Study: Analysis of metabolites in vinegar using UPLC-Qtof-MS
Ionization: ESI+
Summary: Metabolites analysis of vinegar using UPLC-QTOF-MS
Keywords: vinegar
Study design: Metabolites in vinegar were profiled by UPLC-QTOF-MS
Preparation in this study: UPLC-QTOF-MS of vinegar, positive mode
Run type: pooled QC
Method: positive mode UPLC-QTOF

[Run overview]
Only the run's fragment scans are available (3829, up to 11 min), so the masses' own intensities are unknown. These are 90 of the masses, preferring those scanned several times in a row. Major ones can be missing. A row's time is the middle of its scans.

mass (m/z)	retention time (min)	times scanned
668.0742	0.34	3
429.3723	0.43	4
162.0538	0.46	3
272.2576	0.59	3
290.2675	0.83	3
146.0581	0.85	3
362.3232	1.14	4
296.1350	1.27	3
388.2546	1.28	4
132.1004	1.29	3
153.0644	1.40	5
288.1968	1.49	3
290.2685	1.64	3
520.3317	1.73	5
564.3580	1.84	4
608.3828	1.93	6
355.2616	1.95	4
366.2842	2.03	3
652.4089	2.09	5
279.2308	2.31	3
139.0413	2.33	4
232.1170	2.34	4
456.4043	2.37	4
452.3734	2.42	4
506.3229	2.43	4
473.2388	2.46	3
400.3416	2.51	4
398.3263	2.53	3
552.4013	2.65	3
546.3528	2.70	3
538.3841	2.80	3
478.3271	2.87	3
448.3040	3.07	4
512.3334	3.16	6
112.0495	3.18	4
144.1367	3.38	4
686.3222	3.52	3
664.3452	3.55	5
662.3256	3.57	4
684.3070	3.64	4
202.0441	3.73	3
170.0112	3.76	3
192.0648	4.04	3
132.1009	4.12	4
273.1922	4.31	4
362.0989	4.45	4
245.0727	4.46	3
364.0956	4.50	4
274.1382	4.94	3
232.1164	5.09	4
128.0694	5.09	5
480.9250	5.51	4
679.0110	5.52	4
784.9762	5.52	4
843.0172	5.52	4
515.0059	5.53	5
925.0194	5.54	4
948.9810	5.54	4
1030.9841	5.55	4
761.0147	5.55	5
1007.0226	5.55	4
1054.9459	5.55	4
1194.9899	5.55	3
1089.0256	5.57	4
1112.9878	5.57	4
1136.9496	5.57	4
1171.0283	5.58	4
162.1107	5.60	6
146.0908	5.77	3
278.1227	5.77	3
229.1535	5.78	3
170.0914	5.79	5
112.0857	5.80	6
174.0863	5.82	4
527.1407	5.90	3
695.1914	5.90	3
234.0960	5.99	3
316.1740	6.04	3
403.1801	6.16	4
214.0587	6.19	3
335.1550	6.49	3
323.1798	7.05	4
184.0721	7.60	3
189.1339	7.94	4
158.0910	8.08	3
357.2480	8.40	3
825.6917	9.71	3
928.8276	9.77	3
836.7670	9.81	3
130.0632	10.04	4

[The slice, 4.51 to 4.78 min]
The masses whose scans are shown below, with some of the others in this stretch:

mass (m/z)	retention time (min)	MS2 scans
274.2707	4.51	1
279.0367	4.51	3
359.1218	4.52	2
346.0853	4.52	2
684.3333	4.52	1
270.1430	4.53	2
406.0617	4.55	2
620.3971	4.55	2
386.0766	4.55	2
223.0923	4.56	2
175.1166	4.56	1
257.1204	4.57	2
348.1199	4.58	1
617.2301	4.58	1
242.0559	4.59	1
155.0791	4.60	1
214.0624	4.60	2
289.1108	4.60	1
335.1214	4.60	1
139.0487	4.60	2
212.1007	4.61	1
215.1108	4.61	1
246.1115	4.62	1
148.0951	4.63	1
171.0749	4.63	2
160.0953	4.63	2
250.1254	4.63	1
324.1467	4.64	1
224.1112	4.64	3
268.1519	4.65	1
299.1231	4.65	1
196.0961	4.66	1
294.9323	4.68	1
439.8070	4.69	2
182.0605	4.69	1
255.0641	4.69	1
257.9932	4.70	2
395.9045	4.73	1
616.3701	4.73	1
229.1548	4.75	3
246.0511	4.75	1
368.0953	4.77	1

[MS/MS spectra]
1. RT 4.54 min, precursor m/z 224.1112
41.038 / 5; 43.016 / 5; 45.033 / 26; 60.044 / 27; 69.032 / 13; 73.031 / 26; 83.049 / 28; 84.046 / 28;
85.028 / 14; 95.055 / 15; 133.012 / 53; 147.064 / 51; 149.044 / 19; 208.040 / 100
Fragments with one fitting formula: 60.044 C2H6NO+, 45.033 C2H5O+. Formula: undetermined. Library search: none.

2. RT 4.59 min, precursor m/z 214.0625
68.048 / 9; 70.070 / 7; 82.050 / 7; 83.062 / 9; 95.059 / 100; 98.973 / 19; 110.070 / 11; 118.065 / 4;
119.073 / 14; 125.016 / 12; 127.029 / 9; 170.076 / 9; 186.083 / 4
Ion C8H12N3O2S+, likely [M+H]+ of C8H11N3O2S; structure open.
Peak formulas, by exact mass:
- m/z 170.076 C7H12N3S+ (loss of CO2)
- m/z 125.016 C5H5N2S+ (loss of C3H7NO2)
- m/z 118.065 C8H8N+ (loss of H4N2O2S)
- m/z 110.070 C5H8N3+
- m/z 95.059 C5H7N2+
- m/z 83.062 C4H7N2+
- m/z 68.048 C4H6N+
Possible structures for C8H11N3O2S [M+H]+ (probability):
- O=C(O)C1CSC(Cc2cnc[nH]2)N1 (in silico) 0.18
- O=C(O)C1(Cc2cnc[nH]2)NCCS1 0.04
- none of these 0.78

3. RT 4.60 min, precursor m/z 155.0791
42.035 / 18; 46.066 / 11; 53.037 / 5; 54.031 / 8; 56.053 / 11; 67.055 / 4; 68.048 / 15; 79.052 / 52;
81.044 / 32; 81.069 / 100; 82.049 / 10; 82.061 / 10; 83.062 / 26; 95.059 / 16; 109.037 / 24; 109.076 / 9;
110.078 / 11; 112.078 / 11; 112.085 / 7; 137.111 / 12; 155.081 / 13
Precursor loses C2H6O to 109.037, C2H4O2 to 95.059. Ranked ion formulas (unconfirmed): C7H11N2O2+, score 0.52. Top candidate: [M+H]+ of C7H10N2O2. If C7H11N2O2+: assigned ions: 109.076 C6H9N2+, 109.037 C5H5N2O+, 95.059 C5H7N2+, 83.062 C4H7N2+, 81.069 C6H9+, 81.044 C4H5N2+, 79.052 C6H7+, 68.048 C4H6N+, 67.055 C5H7+, 53.037 C4H5+, 46.066 C2H8N+, 42.035 C2H4N+. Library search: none.

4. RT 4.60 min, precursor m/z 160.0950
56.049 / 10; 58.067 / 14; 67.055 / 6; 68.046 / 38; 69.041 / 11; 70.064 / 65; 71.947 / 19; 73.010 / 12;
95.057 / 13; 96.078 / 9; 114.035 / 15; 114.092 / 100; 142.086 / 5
Ion C7H14NO3+, likely [M+H]+ of C7H13NO3; structure open.
Peak formulas, by exact mass:
- m/z 142.086 C7H12NO2+ (loss of H2O)
- m/z 114.092 C6H12NO+ (loss of CH2O2)
- m/z 70.064 C4H8N+ (loss of C3H6O3)
- m/z 67.055 C5H7+ (loss of C2H7NO3)
- m/z 58.067 C3H8N+
- m/z 56.049 C3H6N+

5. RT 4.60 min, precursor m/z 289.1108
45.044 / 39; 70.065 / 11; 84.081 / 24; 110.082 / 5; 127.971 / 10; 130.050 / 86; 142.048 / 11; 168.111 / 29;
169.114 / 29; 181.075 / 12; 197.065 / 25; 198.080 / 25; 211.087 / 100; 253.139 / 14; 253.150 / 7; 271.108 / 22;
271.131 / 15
Fragments with one fitting formula: 84.081 C5H10N+, 70.065 C4H8N+. Formula: undetermined. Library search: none.

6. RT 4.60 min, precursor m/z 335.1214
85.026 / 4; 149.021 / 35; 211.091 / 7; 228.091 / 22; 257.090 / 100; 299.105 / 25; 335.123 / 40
Ranked ion formulas (unconfirmed): C19H20NaO4+, score 0.10. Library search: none.

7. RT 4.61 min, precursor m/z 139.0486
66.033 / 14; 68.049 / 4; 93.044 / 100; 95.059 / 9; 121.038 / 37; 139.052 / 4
Neutral formula C6H6N2O2 ([M+H]+); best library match Urocanic acid, SMILES O=C(O)C=Cc1c[nH]cn1.
Peak formulas, by exact mass:
- m/z 121.038 C6H5N2O+ (loss of H2O)
- m/z 95.059 C5H7N2+ (loss of CO2)
- m/z 93.044 C5H5N2+ (loss of CH2O2)
- m/z 68.049 C4H6N+ (loss of C2HNO2)
- m/z 66.033 C4H4N+ (loss of C2H3NO2)

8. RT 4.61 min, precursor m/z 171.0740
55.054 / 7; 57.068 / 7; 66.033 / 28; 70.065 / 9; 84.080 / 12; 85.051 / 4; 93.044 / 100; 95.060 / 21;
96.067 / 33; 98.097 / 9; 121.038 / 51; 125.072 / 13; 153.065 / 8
Ion C7H11N2O3+, likely [M+H]+ of C7H10N2O3; structure open.
Peak formulas, by exact mass:
- m/z 153.065 C7H9N2O2+ (loss of H2O)
- m/z 125.072 C6H9N2O+ (loss of CH2O2)
- m/z 121.038 C6H5N2O+
- m/z 95.060 C5H7N2+ (loss of C2H4O3)
- m/z 93.044 C5H5N2+ (loss of C2H6O3)
- m/z 84.080 C5H10N+ (loss of C2HNO3)
- m/z 70.065 C4H8N+
- m/z 66.033 C4H4N+
- m/z 57.068 C4H9+
- m/z 55.054 C4H7+

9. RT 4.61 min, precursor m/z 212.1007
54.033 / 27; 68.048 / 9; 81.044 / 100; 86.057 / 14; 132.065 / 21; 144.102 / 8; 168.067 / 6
Ion C9H14N3O3+, likely [M+H]+ of C9H13N3O3; structure open.
Peak formulas, by exact mass:
- m/z 144.102 C7H14NO2+ (loss of C2N2O)
- m/z 132.065 C5H10NO3+ (loss of C4H4N2)
- m/z 81.044 C4H5N2+
- m/z 68.048 C4H6N+
- m/z 54.033 C3H4N+
Possible structures for C9H13N3O3 [M+H]+ (probability):
- O=C(O)C1CC(O)CN1Cc1cnc[nH]1 (in silico) 0.18
- none of these 0.82

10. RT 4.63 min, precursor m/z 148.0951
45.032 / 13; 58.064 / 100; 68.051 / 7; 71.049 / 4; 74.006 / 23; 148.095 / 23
Best ion formula, uncertain: C6H14NO3+.
Peak formulas, by exact mass:
- m/z 148.095 C6H14NO3+ precursor
- m/z 71.049 C4H7O+ (loss of C2H7NO2)
- m/z 58.064 C3H8N+ (loss of C3H6O3)
- m/z 45.032 C2H5O+

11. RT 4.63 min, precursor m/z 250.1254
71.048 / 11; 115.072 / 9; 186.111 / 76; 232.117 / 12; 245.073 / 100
Precursor loses H2O to 232.117, CH2O2 + H2O to 186.111. Formula: undetermined. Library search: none.

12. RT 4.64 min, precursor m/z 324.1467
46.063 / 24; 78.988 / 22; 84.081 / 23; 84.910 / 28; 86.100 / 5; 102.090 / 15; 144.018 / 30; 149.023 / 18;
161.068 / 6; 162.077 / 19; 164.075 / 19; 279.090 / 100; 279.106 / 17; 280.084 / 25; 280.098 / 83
Precursor loses C2H7N to 279.090. Fragments with one fitting formula: 84.081 C5H10N+, 46.063 C2H8N+. Formula: undetermined. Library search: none.

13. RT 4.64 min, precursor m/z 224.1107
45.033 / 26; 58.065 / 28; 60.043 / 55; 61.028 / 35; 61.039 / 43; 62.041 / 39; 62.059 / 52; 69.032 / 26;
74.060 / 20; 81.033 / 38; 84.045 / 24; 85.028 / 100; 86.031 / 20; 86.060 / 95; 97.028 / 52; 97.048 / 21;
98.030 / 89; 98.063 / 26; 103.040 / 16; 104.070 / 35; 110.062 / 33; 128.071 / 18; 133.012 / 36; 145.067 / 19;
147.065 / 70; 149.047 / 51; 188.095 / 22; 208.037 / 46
Ion C8H18NO6+, likely [M+H]+ of C8H17NO6; structure open. This scan alone may not settle the call.
Peak formulas, by exact mass:
- m/z 147.065 C6H11O4+ (loss of C2H7NO2)
- m/z 128.071 C6H10NO2+
- m/z 104.070 C4H10NO2+
- m/z 103.040 C4H7O3+
- m/z 97.028 C5H5O2+
- m/z 86.060 C4H8NO+
- m/z 85.028 C4H5O2+
- m/z 84.045 C4H6NO+
- m/z 81.033 C5H5O+
- m/z 74.060 C3H8NO+
- m/z 69.032 C4H5O+
- m/z 62.059 C2H8NO+
- m/z 61.028 C2H5O2+
- m/z 60.043 C2H6NO+
- m/z 58.065 C3H8N+
- m/z 45.033 C2H5O+
Possible structures for C8H17NO6 [M+H]+ (probability):
- 3-(2-hydroxyethylamino)-6-(hydroxymethyl)oxane-2,4,5-triol, OCCNC1C(O)OC(CO)C(O)C1O 0.10
- 2-(2-hydroxyethylamino)-6-(hydroxymethyl)oxane-3,4,5-triol, OCCNC1OC(CO)C(O)C(O)C1O 0.09
- O=CC(NCCO)C(O)C(O)C(O)CO (in silico) 0.06
- 2-aminoethyl beta-glucoside, NCCOC1OC(CO)C(O)C(O)C1O 0.05
- 3-(2-aminoethoxy)-6-(hydroxymethyl)oxane-2,4,5-triol, NCCOC1C(O)OC(CO)C(O)C1O 0.03
- none of these 0.67

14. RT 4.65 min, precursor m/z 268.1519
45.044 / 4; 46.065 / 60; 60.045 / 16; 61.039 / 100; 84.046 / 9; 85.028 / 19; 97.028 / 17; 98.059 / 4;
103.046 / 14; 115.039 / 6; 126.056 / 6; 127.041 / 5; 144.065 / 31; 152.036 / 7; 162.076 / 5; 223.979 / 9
Fragments with one fitting formula: 84.046 C4H6NO+, 60.045 C2H6NO+, 46.065 C2H8N+. Formula: undetermined. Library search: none.

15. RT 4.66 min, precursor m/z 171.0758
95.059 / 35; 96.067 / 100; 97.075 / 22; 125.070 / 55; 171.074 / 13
[M+H]+ of C7H10N2O3; best candidate, uncertain: 1-methyl-5-imidazolelactic acid, Cn1cncc1CC(O)C(=O)O.
Peak formulas, by exact mass:
- m/z 171.074 C7H11N2O3+ precursor
- m/z 125.070 C6H9N2O+ (loss of CH2O2)
- m/z 97.075 C5H9N2+ (loss of C2H2O3)
- m/z 95.059 C5H7N2+ (loss of C2H4O3)
Possible structures for C7H10N2O3 [M+H]+ (probability):
- 1-methyl-5-imidazolelactic acid, Cn1cncc1CC(O)C(=O)O 0.64
- 2-hydroxy-3-(1-methylimidazol-4-yl)propanoic acid, Cn1cnc(CC(O)C(=O)O)c1 0.07
- none of these 0.29

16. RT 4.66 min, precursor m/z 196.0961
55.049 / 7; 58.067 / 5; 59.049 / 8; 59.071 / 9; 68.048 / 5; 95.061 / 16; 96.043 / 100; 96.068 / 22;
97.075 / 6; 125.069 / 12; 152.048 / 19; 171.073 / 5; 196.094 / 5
Ranked ion formulas (unconfirmed): C10H14NO3+, score 0.64. Top candidate: [M+H]+ of C10H13NO3. If C10H14NO3+: peaks explained: 96.043 C5H6NO+, 68.048 C4H6N+, 59.049 C3H7O+, 58.067 C3H8N+. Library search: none.

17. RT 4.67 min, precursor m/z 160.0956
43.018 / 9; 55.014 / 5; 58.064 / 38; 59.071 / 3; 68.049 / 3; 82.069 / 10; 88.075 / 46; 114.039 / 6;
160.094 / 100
Ranked ion formulas (unconfirmed): C7H14NO3+, score 0.77. Top candidate: [M+H]+ of C7H13NO3. If C7H14NO3+: assigned product ions: 88.075 C4H10NO+, 68.049 C4H6N+, 58.064 C3H8N+, 43.018 C2H3O+. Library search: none.

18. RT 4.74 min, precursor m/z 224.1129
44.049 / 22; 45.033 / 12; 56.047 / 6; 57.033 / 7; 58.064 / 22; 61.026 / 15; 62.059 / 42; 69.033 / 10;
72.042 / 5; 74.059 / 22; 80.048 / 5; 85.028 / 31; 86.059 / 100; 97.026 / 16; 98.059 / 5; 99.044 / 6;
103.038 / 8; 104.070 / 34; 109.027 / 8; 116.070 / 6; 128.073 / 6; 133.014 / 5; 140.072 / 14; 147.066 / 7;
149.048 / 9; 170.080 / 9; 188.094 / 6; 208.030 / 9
Ion C8H18NO6+, likely [M+H]+ of C8H17NO6; structure open.
Peak formulas, by exact mass:
- m/z 170.080 C8H12NO3+ (loss of 3 H2O)
- m/z 147.066 C6H11O4+ (loss of C2H7NO2)
- m/z 116.070 C5H10NO2+
- m/z 109.027 C6H5O2+
- m/z 104.070 C4H10NO2+
- m/z 103.038 C4H7O3+
- m/z 99.044 C5H7O2+
- m/z 98.059 C5H8NO+
- m/z 97.026 C5H5O2+
- m/z 86.059 C4H8NO+
- m/z 85.028 C4H5O2+
- m/z 80.048 C5H6N+
- m/z 74.059 C3H8NO+
- m/z 72.042 C3H6NO+
- m/z 69.033 C4H5O+
- m/z 62.059 C2H8NO+
- m/z 58.064 C3H8N+
- m/z 57.033 C3H5O+
- m/z 45.033 C2H5O+
- m/z 44.049 C2H6N+
Possible structures for C8H17NO6 [M+H]+ (probability):
- 3-(2-hydroxyethylamino)-6-(hydroxymethyl)oxane-2,4,5-triol, OCCNC1C(O)OC(CO)C(O)C1O 0.12
- 2-(2-hydroxyethylamino)-6-(hydroxymethyl)oxane-3,4,5-triol, OCCNC1OC(CO)C(O)C(O)C1O 0.11
- O=CC(NCCO)C(O)C(O)C(O)CO (in silico) 0.07
- 2-aminoethyl beta-glucoside, NCCOC1OC(CO)C(O)C(O)C1O 0.05
- 3-(2-aminoethoxy)-6-(hydroxymethyl)oxane-2,4,5-triol, NCCOC1C(O)OC(CO)C(O)C1O 0.03
- none of these 0.62

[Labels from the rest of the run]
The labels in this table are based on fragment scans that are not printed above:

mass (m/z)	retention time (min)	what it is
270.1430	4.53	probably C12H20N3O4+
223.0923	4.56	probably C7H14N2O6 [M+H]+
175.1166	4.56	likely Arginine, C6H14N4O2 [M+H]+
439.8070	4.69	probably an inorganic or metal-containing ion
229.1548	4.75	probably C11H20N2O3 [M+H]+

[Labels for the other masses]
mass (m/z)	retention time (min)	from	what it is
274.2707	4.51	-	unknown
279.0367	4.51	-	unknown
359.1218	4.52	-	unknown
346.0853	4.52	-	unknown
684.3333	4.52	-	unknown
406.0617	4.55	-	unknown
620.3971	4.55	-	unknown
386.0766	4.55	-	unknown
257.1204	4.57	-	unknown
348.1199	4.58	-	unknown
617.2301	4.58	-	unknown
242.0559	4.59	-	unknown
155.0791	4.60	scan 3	unknown
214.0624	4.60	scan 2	probably C8H11N3O2S [M+H]+
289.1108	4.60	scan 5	unknown
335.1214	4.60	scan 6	unknown
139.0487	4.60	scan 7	putatively Urocanic acid, C6H6N2O2 [M+H]+
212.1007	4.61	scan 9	probably C9H13N3O3 [M+H]+
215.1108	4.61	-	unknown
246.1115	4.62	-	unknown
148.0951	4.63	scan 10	tentatively C6H14NO3+
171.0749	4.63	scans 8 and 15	tentatively 1-methyl-5-imidazolelactic acid, C7H10N2O3 [M+H]+
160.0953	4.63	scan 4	probably C7H13NO3 [M+H]+
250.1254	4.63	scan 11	unknown
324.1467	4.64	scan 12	unknown
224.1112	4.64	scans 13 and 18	probably C8H17NO6 [M+H]+
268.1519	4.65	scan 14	unknown
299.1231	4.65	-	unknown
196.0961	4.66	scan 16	unknown
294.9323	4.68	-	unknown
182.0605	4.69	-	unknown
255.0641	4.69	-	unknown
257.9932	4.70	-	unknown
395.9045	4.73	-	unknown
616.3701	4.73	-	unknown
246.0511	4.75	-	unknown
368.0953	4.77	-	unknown